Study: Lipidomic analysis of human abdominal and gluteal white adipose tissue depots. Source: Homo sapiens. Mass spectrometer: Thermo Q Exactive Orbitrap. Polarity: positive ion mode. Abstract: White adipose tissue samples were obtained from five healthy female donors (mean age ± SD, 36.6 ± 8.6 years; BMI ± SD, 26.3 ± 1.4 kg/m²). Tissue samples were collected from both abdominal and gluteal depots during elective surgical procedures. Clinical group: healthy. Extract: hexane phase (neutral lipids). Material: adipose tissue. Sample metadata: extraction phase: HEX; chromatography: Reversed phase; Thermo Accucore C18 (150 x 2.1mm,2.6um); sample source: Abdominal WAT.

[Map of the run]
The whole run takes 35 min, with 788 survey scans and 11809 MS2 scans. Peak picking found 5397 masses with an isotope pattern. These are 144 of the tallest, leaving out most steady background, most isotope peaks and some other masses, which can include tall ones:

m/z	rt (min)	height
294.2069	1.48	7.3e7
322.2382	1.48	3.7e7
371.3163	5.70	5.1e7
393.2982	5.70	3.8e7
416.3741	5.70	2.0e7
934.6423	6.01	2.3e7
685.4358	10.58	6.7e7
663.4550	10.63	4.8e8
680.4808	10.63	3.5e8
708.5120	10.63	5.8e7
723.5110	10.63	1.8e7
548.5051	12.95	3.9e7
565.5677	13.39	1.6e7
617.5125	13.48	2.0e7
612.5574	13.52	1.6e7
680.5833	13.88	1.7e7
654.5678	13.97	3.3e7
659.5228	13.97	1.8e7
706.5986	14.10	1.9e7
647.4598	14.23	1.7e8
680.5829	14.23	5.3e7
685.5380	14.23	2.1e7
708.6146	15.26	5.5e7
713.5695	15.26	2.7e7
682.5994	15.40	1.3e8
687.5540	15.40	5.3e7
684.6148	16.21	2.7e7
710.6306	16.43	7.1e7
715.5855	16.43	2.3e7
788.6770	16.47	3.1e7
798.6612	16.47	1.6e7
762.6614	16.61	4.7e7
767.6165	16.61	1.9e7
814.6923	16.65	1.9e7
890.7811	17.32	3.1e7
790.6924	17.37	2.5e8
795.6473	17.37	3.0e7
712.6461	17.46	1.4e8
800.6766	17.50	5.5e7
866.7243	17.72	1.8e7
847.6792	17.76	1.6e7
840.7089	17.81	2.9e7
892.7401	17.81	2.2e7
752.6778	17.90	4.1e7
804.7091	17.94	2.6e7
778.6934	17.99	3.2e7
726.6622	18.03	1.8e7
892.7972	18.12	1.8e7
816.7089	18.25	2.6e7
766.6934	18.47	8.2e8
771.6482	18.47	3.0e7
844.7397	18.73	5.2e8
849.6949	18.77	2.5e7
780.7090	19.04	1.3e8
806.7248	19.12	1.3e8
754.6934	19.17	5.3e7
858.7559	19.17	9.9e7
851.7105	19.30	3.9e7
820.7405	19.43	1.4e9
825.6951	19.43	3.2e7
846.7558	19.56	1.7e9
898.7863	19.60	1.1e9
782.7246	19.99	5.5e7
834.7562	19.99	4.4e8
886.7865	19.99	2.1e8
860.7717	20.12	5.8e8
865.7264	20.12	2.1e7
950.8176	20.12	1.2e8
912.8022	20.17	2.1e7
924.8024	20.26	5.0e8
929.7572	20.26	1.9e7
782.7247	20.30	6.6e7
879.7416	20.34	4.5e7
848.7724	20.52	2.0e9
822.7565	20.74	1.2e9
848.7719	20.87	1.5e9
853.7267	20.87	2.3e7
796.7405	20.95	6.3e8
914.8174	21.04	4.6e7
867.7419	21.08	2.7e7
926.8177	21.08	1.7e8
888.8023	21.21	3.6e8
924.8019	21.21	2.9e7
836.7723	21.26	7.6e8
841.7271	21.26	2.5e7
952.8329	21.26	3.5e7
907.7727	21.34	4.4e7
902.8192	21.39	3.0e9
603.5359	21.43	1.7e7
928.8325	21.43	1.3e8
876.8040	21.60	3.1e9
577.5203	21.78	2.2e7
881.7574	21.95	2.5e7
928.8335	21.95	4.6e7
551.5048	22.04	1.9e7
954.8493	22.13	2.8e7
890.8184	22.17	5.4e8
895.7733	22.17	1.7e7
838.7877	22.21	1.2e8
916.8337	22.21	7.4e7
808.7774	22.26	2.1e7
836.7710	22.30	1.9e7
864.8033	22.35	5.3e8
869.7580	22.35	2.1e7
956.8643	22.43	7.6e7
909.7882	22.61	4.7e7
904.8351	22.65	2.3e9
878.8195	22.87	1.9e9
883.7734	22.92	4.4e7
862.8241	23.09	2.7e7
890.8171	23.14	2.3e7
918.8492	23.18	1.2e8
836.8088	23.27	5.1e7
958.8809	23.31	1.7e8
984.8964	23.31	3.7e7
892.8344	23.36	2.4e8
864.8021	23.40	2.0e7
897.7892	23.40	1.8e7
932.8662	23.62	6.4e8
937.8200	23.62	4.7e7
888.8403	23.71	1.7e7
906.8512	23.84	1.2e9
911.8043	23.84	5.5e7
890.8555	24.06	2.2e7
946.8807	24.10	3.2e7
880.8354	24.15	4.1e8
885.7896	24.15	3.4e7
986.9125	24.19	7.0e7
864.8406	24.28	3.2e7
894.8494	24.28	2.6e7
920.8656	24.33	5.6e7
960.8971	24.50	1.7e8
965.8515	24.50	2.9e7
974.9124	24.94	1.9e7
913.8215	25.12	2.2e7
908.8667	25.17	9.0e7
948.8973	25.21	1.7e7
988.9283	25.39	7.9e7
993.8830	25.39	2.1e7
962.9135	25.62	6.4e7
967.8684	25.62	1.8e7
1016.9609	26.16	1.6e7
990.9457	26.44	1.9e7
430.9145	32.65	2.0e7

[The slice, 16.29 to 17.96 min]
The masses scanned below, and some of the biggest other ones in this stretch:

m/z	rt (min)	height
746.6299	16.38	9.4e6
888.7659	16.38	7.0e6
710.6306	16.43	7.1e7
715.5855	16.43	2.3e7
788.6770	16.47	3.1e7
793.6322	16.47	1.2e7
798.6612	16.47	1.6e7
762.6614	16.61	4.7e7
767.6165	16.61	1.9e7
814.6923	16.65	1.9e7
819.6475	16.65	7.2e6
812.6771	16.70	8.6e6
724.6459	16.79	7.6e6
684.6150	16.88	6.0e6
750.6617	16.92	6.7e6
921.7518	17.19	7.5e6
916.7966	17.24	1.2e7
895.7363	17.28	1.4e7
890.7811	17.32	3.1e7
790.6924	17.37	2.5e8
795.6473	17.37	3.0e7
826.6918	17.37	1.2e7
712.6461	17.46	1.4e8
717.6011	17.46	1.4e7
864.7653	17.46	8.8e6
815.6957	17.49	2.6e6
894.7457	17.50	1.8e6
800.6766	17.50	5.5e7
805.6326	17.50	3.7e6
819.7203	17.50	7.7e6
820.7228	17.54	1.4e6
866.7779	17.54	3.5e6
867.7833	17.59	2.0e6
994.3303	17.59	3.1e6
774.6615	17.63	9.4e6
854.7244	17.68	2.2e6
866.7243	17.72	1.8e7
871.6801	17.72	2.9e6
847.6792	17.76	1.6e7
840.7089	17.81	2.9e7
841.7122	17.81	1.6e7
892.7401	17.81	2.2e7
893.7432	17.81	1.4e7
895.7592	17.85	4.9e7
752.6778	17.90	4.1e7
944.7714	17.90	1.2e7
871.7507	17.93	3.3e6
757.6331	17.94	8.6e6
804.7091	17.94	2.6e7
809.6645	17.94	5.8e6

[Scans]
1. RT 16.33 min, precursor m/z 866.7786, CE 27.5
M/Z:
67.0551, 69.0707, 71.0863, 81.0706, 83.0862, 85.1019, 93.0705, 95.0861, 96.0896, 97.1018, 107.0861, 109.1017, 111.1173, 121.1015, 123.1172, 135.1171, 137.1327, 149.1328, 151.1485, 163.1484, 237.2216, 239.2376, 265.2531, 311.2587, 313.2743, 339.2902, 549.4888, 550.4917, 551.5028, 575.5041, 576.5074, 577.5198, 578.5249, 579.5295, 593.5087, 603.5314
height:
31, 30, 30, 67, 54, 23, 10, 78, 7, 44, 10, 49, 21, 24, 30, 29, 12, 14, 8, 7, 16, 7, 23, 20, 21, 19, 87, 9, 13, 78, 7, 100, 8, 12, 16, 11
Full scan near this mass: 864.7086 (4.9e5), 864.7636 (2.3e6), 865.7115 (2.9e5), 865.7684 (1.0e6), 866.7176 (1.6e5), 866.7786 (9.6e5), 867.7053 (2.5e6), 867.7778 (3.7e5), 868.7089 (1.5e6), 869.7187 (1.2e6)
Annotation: The ion is C53H104NO7+. Estimated probability 0.99.
Fragment ions:
- 67.0551 = C5H7+
- 69.0707 = C5H9+
- 71.0863 = C5H11+
- 81.0706 = C6H9+
- 83.0862 = C6H11+
- 85.1019 = C6H13+
- 93.0705 = C7H9+
- 95.0861 = C7H11+
- 97.1018 = C7H13+
- 107.0861 = C8H11+
- 109.1017 = C8H13+
- 111.1173 = C8H15+
- 151.1485 = C11H19+
- 163.1484 = C12H19+
- 237.2216 = C16H29O+
- 239.2376 = C16H31O+
- 265.2531 = C18H33O+
- 311.2587 = C19H35O3+
- 313.2743 = C19H37O3+
- 339.2902 = C21H39O3+
- 549.4888 = C35H65O4+

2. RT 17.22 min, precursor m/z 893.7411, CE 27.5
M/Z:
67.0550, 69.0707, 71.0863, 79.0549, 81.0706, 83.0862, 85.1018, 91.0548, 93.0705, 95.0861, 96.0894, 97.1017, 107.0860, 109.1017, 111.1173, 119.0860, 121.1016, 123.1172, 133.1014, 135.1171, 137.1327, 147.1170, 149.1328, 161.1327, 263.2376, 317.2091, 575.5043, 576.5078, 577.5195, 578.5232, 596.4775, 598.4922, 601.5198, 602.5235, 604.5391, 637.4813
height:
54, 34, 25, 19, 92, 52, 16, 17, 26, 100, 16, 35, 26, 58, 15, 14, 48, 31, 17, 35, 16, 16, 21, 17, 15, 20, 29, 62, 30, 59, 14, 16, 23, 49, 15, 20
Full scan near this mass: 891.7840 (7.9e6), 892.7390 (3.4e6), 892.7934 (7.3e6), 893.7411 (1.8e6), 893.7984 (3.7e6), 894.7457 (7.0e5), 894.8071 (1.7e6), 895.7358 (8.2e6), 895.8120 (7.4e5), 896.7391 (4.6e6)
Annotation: Tentative composition C57H98NO6+. The spectrum may be mixed.

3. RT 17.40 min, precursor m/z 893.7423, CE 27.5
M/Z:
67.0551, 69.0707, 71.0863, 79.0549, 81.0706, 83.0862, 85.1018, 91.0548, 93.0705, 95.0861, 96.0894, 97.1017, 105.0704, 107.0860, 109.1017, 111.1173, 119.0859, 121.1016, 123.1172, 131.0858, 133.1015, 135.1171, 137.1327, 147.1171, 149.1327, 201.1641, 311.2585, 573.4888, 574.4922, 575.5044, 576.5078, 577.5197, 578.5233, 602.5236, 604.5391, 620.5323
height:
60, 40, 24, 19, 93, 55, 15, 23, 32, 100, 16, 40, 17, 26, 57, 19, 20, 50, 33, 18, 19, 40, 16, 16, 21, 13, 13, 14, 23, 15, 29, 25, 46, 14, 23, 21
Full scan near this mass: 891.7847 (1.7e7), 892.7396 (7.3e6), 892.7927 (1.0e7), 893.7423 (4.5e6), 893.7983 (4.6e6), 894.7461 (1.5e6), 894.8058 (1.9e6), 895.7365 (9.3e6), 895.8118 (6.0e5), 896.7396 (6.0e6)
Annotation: Tentative composition C57H98NO6+. The spectrum may be mixed.

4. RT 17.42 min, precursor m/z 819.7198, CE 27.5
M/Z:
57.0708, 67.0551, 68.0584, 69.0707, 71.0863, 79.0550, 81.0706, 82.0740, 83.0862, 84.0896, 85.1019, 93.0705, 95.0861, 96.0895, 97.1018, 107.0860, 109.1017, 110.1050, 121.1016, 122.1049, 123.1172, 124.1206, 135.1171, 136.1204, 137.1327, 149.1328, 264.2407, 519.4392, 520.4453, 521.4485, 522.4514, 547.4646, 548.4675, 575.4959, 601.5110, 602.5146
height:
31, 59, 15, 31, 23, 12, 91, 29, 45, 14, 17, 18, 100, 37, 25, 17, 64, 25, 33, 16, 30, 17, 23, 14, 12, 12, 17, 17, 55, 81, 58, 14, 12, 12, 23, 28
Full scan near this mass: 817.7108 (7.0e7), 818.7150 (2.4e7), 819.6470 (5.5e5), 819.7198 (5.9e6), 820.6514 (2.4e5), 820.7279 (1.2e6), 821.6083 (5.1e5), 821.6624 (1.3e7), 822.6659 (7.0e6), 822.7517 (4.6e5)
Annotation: Tentative composition C50H95N2O6+. Another ion of the same compound would help confirm this. Estimated probability 0.82.
Fragment ions:
- 57.0708 = C4H9+
- 67.0551 = C5H7+
- 69.0707 = C5H9+
- 71.0863 = C5H11+
- 79.0550 = C6H7+
- 81.0706 = C6H9+
- 83.0862 = C6H11+
- 85.1019 = C6H13+
- 93.0705 = C7H9+
- 95.0861 = C7H11+
- 97.1018 = C7H13+
- 107.0860 = C8H11+
- 109.1017 = C8H13+
- 519.4392 = C28H59N2O6+
- 521.4485 = C32H59NO4+•
- 575.4959 = C36H65NO4+•
- 601.5110 = C38H67NO4+•

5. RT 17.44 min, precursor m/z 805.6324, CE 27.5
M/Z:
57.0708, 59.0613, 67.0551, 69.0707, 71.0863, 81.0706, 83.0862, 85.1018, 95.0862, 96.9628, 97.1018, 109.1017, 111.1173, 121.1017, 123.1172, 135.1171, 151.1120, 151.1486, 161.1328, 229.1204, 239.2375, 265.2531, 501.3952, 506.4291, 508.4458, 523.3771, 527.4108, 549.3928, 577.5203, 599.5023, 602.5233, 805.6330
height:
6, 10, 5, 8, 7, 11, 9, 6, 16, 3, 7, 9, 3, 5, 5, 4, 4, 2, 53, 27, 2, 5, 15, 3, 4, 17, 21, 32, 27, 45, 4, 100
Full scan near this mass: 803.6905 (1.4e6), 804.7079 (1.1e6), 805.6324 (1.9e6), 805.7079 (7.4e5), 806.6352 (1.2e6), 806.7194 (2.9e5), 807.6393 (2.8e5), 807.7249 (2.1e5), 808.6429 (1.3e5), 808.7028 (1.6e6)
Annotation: Tentative composition C50H86NaO6+.
Fragment ions:
- 57.0708 = C4H9+
- 67.0551 = C5H7+
- 69.0707 = C5H9+
- 71.0863 = C5H11+
- 81.0706 = C6H9+
- 83.0862 = C6H11+
- 85.1018 = C6H13+
- 95.0862 = C7H11+
- 97.1018 = C7H13+
- 109.1017 = C8H13+
- 111.1173 = C8H15+
- 151.1120 = C10H15O+
- 151.1486 = C11H19+
- 161.1328 = C12H17+
- 229.1204 = C13H18NaO2+
- 239.2375 = C16H31O+
- 265.2531 = C18H33O+
- 523.3771 = C32H52NaO4+
- 549.3928 = C34H54NaO4+
- 599.5023 = C37H68NaO4+
- 805.6330 = C50H86NaO6+ precursor

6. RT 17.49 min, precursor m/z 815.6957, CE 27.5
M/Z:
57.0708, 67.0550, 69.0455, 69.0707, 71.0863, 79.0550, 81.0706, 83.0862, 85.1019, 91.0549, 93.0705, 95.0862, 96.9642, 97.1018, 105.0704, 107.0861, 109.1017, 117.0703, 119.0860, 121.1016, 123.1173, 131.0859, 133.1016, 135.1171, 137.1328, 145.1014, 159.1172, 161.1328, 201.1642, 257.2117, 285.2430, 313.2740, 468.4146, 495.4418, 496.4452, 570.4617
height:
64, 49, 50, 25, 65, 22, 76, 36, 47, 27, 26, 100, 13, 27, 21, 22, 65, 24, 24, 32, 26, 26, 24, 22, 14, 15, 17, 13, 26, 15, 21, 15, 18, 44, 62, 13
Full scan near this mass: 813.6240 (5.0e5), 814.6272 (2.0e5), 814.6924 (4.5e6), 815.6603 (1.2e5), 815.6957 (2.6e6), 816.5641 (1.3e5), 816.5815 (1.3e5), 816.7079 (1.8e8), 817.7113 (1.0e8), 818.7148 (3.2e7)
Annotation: Tentative composition C51H92NO6+.

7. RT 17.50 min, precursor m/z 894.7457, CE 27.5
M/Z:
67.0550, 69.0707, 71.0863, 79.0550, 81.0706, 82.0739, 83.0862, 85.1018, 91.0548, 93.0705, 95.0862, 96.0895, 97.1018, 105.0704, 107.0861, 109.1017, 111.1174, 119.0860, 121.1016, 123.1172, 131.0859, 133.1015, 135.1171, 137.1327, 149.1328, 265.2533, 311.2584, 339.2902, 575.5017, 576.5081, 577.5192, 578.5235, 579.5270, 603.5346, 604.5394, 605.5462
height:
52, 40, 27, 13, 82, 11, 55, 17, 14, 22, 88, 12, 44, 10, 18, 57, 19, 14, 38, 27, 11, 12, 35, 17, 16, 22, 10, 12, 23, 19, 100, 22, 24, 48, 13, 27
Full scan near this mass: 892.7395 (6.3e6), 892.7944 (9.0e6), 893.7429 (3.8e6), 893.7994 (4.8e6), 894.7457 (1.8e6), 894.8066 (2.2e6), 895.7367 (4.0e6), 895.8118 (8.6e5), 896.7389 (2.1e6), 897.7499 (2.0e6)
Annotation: Tentative composition C57H98NO6+. What was isolated is the M+2 isotope of that ion. Estimated probability 0.89. The spectrum may be mixed.

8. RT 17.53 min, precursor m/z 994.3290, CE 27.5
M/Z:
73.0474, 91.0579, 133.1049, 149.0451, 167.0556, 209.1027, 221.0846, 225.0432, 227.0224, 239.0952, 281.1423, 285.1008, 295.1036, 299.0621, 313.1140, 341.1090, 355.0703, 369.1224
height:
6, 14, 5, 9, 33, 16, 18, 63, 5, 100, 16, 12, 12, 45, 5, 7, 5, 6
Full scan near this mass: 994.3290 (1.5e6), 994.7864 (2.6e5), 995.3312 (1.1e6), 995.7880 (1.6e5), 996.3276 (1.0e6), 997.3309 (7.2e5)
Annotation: Reads as siloxane background ion. Estimated probability 0.95.

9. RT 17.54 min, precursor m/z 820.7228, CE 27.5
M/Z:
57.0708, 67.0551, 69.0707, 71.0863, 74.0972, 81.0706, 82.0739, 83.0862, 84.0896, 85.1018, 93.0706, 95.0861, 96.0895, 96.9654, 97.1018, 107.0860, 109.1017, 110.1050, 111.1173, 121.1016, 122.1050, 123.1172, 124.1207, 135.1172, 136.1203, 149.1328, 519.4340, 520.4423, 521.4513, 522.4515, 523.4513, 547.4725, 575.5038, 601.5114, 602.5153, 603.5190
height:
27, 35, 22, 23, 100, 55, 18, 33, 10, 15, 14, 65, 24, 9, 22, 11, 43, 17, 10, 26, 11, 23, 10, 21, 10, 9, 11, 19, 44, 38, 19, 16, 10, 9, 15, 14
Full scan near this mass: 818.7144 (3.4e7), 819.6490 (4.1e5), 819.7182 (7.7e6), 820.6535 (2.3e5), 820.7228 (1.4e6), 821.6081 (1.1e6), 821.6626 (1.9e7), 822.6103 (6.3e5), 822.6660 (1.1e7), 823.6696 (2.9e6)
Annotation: Fragments with one fitting formula: 111.1173 C8H15+, 109.1017 C8H13+, 107.0860 C8H11+, 97.1018 C7H13+, 95.0861 C7H11+, 93.0706 C7H9+, 85.1018 C6H13+, 83.0862 C6H11+, 81.0706 C6H9+, 74.0972 C4H12N+, 71.0863 C5H11+, 69.0707 C5H9+, 67.0551 C5H7+, 57.0708 C4H9+. Formula: undetermined. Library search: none.

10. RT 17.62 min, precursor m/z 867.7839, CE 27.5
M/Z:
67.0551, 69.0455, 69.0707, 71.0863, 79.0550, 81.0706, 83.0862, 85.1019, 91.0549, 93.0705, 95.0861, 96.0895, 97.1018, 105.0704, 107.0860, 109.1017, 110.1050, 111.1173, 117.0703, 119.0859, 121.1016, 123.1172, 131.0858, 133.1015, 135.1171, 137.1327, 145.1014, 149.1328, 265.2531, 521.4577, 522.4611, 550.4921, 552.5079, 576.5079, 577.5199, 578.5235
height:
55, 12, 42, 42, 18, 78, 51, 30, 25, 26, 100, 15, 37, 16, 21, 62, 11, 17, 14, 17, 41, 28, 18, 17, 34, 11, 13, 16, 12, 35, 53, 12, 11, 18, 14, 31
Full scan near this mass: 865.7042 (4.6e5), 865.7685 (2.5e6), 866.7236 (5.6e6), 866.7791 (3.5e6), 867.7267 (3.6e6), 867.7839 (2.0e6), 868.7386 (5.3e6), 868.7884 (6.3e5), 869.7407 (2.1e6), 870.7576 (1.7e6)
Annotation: Fragments with one fitting formula: 145.1014 C11H13+, 133.1015 C10H13+, 131.0858 C10H11+, 119.0859 C9H11+, 117.0703 C9H9+, 111.1173 C8H15+, 109.1017 C8H13+, 107.0860 C8H11+, 105.0704 C8H9+, 97.1018 C7H13+, 95.0861 C7H11+, 93.0705 C7H9+, 91.0549 C7H7+, 85.1019 C6H13+, 83.0862 C6H11+, 81.0706 C6H9+, 79.0550 C6H7+, 71.0863 C5H11+, 69.0707 C5H9+, 69.0455 C3H5N2+, 67.0551 C5H7+. Often a marker: 91.0549 (benzyl or tropylium); isomers are possible. Formula: undetermined. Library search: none. The spectrum may be mixed.

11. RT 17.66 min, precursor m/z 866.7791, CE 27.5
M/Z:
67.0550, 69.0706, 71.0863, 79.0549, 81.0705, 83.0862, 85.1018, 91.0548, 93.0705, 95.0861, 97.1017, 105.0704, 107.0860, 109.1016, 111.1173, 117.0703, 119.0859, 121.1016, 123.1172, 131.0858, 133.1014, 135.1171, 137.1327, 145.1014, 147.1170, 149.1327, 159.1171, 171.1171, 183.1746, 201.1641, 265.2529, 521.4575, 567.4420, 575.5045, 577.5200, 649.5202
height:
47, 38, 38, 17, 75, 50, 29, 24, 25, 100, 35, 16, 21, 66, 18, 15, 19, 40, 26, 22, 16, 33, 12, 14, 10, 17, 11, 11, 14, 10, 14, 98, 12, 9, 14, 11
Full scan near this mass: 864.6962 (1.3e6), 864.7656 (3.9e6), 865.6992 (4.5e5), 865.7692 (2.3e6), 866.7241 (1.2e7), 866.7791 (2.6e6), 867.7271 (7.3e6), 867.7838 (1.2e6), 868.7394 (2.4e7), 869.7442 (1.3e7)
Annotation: Fragments with one fitting formula: 159.1171 C12H15+, 147.1170 C11H15+, 145.1014 C11H13+, 133.1014 C10H13+, 131.0858 C10H11+, 119.0859 C9H11+, 117.0703 C9H9+, 111.1173 C8H15+, 109.1016 C8H13+, 107.0860 C8H11+, 105.0704 C8H9+, 97.1017 C7H13+, 95.0861 C7H11+, 93.0705 C7H9+, 91.0548 C7H7+, 85.1018 C6H13+, 83.0862 C6H11+, 81.0705 C6H9+, 79.0549 C6H7+, 71.0863 C5H11+, 69.0706 C5H9+, 67.0550 C5H7+. Often a marker: 91.0548 (benzyl or tropylium); isomers are possible. Formula: undetermined. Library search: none. The spectrum may be mixed.

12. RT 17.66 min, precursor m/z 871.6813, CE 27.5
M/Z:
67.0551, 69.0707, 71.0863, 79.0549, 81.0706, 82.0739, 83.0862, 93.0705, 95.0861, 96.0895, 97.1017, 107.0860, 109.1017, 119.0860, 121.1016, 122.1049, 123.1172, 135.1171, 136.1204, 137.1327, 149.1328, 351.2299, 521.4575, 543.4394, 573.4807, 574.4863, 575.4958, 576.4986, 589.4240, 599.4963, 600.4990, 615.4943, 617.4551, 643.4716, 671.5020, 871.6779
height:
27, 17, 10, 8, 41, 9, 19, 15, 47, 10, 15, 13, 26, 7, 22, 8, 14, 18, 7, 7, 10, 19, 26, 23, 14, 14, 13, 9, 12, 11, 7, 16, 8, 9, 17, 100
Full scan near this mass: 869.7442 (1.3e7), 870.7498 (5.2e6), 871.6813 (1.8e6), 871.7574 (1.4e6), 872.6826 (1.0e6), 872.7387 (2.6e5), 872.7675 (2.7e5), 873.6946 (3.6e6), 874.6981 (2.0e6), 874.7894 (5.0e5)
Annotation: Fragments with one fitting formula: 119.0860 C9H11+, 109.1017 C8H13+, 107.0860 C8H11+, 97.1017 C7H13+, 95.0861 C7H11+, 93.0705 C7H9+, 83.0862 C6H11+, 81.0706 C6H9+, 79.0549 C6H7+, 71.0863 C5H11+, 69.0707 C5H9+, 67.0551 C5H7+. Formula: undetermined. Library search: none.

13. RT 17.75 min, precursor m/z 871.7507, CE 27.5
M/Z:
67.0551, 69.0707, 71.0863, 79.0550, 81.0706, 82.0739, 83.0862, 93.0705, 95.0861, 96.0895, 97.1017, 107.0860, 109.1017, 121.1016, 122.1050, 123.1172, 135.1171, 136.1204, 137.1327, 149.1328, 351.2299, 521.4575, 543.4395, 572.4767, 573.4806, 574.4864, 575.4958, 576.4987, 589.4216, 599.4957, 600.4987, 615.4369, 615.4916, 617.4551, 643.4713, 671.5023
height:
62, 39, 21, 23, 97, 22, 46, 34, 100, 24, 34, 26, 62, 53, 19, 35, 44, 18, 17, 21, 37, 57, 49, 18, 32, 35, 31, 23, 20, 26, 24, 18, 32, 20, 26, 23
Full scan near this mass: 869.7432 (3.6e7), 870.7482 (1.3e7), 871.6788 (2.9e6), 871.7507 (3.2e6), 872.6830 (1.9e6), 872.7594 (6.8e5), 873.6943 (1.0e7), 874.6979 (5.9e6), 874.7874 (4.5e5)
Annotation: Tentative composition C54H99N2O6+. Another ion of the same compound would help confirm this. Estimated probability 0.90.
Fragment ions:
- 67.0551 = C5H7+
- 69.0707 = C5H9+
- 71.0863 = C5H11+
- 79.0550 = C6H7+
- 81.0706 = C6H9+
- 83.0862 = C6H11+
- 93.0705 = C7H9+
- 95.0861 = C7H11+
- 97.1017 = C7H13+
- 107.0860 = C8H11+
- 109.1017 = C8H13+
- 351.2299 = C19H31N2O4+
- 521.4575 = C33H61O4+
- 543.4395 = C30H59N2O6+
- 574.4864 = C36H64NO4+
- 575.4958 = C36H65NO4+•
- 599.4957 = C38H65NO4+•
- 617.4551 = C36H61N2O6+

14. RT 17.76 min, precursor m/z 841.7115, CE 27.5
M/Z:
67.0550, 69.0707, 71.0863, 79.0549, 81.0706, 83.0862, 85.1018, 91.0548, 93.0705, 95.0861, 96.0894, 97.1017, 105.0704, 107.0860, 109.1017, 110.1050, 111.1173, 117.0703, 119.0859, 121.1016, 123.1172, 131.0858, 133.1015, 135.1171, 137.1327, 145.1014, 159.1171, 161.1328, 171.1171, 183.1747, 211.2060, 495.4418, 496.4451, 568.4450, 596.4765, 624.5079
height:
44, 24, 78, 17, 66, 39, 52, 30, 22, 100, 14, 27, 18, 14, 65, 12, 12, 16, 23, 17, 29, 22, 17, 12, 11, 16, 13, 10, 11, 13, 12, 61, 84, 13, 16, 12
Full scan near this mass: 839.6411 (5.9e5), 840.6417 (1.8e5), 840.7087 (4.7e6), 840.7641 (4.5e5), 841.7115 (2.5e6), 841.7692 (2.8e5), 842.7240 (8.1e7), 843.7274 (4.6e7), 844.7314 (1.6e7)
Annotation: Tentative composition C53H94NO6+.

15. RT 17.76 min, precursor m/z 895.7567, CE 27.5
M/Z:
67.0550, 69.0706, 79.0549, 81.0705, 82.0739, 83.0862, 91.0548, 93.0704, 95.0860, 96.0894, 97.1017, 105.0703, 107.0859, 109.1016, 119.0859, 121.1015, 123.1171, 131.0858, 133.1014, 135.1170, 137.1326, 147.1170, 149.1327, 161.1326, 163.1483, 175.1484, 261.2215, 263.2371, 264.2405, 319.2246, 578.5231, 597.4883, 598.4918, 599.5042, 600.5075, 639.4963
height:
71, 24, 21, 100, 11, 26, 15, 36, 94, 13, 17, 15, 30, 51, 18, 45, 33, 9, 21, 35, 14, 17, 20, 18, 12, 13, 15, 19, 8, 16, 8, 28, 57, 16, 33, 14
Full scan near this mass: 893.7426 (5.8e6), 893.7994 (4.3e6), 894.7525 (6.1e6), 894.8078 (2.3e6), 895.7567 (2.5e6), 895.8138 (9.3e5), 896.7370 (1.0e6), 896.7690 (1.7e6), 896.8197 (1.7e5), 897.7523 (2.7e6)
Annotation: Fragments with one fitting formula: 133.1014 C10H13+, 131.0858 C10H11+, 119.0859 C9H11+, 109.1016 C8H13+, 107.0859 C8H11+, 105.0703 C8H9+, 97.1017 C7H13+, 95.0860 C7H11+, 93.0704 C7H9+, 91.0548 C7H7+, 83.0862 C6H11+, 81.0705 C6H9+, 79.0549 C6H7+, 69.0706 C5H9+, 67.0550 C5H7+. Formula: undetermined. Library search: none.

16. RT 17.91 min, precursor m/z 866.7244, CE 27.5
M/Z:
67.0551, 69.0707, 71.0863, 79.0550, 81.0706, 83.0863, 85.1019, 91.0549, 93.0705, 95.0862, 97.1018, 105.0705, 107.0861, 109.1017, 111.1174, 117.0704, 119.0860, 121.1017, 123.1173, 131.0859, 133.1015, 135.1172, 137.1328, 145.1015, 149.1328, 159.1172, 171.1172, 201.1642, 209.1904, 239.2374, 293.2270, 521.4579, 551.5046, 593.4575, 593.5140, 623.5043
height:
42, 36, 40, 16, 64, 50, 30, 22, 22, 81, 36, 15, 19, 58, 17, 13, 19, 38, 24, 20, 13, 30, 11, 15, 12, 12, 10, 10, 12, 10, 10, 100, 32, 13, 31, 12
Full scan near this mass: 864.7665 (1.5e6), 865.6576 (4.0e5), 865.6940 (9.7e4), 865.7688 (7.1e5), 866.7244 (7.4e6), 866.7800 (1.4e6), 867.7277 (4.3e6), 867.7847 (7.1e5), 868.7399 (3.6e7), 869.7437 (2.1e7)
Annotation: Lipid: TG 52:7 (C55H92O6, [M+NH4]+).
Fragment ions:
- 67.0551 = C5H7+
- 69.0707 = C5H9+
- 71.0863 = C5H11+
- 79.0550 = C6H7+
- 81.0706 = C6H9+
- 83.0863 = C6H11+
- 85.1019 = C6H13+
- 91.0549 = C7H7+
- 93.0705 = C7H9+
- 95.0862 = C7H11+
- 97.1018 = C7H13+
- 105.0705 = C8H9+
- 107.0861 = C8H11+
- 109.1017 = C8H13+
- 111.1174 = C8H15+
- 117.0704 = C9H9+
- 119.0860 = C9H11+
- 131.0859 = C10H11+
- 133.1015 = C10H13+
- 145.1015 = C11H13+
- 159.1172 = C12H15+
- 171.1172 = C13H15+
- 201.1642 = C15H21+
- 209.1904 = C14H25O+
- 239.2374 = C16H31O+
- 293.2270 = C22H29+
- 521.4579 = C33H61O4+
- 551.5046 = C35H67O4+
- 593.4575 = C39H61O4+
- 623.5043 = C41H67O4+

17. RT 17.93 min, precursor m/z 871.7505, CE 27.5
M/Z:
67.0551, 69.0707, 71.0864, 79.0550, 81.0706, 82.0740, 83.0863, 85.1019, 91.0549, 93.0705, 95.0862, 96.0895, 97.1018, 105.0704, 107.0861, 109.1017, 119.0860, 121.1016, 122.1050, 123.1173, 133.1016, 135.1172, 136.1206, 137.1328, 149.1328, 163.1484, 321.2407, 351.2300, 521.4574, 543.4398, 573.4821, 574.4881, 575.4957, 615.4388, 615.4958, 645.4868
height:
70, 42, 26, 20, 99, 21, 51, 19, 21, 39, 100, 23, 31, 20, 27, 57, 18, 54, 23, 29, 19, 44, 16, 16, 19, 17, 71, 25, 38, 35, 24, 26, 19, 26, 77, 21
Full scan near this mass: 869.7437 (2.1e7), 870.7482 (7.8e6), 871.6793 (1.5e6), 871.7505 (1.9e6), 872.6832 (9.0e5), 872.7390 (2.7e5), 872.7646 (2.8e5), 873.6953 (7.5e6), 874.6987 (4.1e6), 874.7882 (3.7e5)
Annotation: The ion is C54H99N2O6+. Another ion of the same compound would help confirm this. Estimated probability 0.91.
Fragment ions:
- 67.0551 = C5H7+
- 69.0707 = C5H9+
- 71.0864 = C5H11+
- 79.0550 = C6H7+
- 81.0706 = C6H9+
- 83.0863 = C6H11+
- 85.1019 = C6H13+
- 91.0549 = C7H7+
- 93.0705 = C7H9+
- 95.0862 = C7H11+
- 97.1018 = C7H13+
- 105.0704 = C8H9+
- 107.0861 = C8H11+
- 109.1017 = C8H13+
- 119.0860 = C9H11+
- 133.1016 = C10H13+
- 163.1484 = C12H19+
- 321.2407 = C15H33N2O5+
- 351.2300 = C19H31N2O4+
- 521.4574 = C33H61O4+
- 543.4398 = C30H59N2O6+
- 574.4881 = C36H64NO4+
- 575.4957 = C36H65NO4+•
- 645.4868 = C38H65N2O6+

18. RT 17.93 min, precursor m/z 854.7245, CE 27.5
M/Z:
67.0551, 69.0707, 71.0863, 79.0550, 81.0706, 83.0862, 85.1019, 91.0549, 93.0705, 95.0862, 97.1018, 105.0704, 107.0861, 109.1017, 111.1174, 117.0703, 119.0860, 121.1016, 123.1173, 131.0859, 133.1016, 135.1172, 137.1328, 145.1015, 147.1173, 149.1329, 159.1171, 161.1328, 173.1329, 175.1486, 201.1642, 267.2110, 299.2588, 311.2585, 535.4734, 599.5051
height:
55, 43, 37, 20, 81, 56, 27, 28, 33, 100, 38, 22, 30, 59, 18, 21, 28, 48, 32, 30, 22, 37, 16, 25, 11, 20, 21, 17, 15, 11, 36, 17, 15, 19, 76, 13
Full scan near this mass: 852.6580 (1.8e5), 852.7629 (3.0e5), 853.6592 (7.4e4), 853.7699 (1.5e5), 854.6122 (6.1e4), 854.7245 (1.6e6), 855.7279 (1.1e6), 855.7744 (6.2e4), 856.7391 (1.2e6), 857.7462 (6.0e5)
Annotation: Tentative composition C54H96NO6+.
Fragment ions:
- 67.0551 = C5H7+
- 69.0707 = C5H9+
- 71.0863 = C5H11+
- 79.0550 = C6H7+
- 81.0706 = C6H9+
- 83.0862 = C6H11+
- 85.1019 = C6H13+
- 91.0549 = C7H7+
- 93.0705 = C7H9+
- 95.0862 = C7H11+
- 97.1018 = C7H13+
- 105.0704 = C8H9+
- 107.0861 = C8H11+
- 109.1017 = C8H13+
- 111.1174 = C8H15+
- 117.0703 = C9H9+
- 119.0860 = C9H11+
- 131.0859 = C10H11+
- 133.1016 = C10H13+
- 145.1015 = C11H13+
- 147.1173 = C11H15+
- 159.1171 = C12H15+
- 161.1328 = C12H17+
- 173.1329 = C13H17+
- 175.1486 = C13H19+
- 201.1642 = C15H21+
- 299.2588 = C18H35O3+
- 311.2585 = C19H35O3+
- 535.4734 = C34H63O4+
- 599.5051 = C39H67O4+

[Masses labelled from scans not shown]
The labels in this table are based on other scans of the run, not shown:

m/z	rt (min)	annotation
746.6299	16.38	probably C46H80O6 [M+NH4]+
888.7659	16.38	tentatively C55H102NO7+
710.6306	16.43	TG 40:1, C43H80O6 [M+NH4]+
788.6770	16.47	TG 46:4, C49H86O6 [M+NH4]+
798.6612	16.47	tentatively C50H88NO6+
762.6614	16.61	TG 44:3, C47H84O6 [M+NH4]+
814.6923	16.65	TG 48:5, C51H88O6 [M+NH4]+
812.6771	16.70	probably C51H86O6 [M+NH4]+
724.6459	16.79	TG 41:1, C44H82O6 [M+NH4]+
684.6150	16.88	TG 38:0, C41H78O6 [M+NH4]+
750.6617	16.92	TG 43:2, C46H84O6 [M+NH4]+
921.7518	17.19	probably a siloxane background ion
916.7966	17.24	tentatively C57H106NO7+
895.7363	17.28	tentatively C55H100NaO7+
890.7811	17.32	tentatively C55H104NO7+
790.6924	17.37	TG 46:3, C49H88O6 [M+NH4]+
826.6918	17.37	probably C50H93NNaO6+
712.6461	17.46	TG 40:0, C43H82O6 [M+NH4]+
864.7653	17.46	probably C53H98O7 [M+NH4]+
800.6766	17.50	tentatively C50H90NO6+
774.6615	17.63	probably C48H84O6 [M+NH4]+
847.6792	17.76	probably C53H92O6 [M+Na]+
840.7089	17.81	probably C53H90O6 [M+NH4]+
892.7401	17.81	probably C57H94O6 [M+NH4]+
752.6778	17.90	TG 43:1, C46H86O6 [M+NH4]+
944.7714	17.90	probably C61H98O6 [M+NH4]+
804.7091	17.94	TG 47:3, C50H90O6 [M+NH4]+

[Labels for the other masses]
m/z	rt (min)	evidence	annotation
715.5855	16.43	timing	probably [M+Na]+ of the molecule that gives 710.6306 (TG 40:1)
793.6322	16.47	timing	probably [M+Na]+ of the molecule that gives 788.6770 (TG 46:4)
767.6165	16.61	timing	probably [M+Na]+ of the molecule that gives 762.6614 (TG 44:3)
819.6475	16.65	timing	probably [M+Na]+ of the molecule that gives 814.6923 (TG 48:5)
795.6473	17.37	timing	probably [M+Na]+ of the molecule that gives 790.6924 (TG 46:3)
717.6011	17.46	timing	probably [M+Na]+ of the molecule that gives 712.6461 (TG 40:0)
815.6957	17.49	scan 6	perhaps an isotope peak of C51H92NO6+
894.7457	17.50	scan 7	perhaps an isotope peak of C57H98NO6+
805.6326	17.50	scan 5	tentatively C50H86NaO6+
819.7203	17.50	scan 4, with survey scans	probably an isotope peak of 816.7081, and not the ion that its scan alone suggests
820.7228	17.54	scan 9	not assigned
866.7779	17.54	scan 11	not assigned
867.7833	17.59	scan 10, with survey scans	probably an isotope peak of 866.7779
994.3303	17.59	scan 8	probably a siloxane background ion
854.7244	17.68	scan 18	tentatively C54H96NO6+
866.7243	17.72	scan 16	TG 52:7, C55H92O6 [M+NH4]+
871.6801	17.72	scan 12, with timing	probably [M+Na]+ of the molecule that gives 866.7243 (TG 52:7)
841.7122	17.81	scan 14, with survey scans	probably an isotope peak of 840.7089
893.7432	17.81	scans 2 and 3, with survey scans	probably an isotope peak of 892.7401
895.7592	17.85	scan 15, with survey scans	probably an isotope peak of 894.7556
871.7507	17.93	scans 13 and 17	tentatively C54H99N2O6+
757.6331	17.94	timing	probably [M+Na]+ of the molecule that gives 752.6778 (TG 43:1)
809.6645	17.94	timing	probably [M+Na]+ of the molecule that gives 804.7091 (TG 47:3)

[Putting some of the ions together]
- At 16.43 min, 2 masses probably come from one molecule, TG 40:1 (C43H80O6): 710.6306 [M+NH4]+ and 715.5855 [M+Na]+.
- At 16.47 min, 2 masses probably come from one molecule, TG 46:4 (C49H86O6): 788.6770 [M+NH4]+ and 793.6322 [M+Na]+.
- At 16.61 min, 2 masses probably come from one molecule, TG 44:3 (C47H84O6): 762.6614 [M+NH4]+ and 767.6165 [M+Na]+.
- At 16.65 min, 2 masses probably come from one molecule, TG 48:5 (C51H88O6): 814.6923 [M+NH4]+ and 819.6475 [M+Na]+.
- At 17.37 min, 2 masses probably come from one molecule, TG 46:3 (C49H88O6): 790.6924 [M+NH4]+ and 795.6473 [M+Na]+.
- At 17.46 min, 2 masses probably come from one molecule, TG 40:0 (C43H82O6): 712.6461 [M+NH4]+ and 717.6011 [M+Na]+.
- At 17.72 min, 2 masses probably come from one molecule, TG 52:7 (C55H92O6): 866.7243 [M+NH4]+ and 871.6801 [M+Na]+.
- At 17.90 min, 2 masses probably come from one molecule, TG 43:1 (C46H86O6): 752.6778 [M+NH4]+ and 757.6331 [M+Na]+.
- At 17.94 min, 2 masses probably come from one molecule, TG 47:3 (C50H90O6): 804.7091 [M+NH4]+ and 809.6645 [M+Na]+.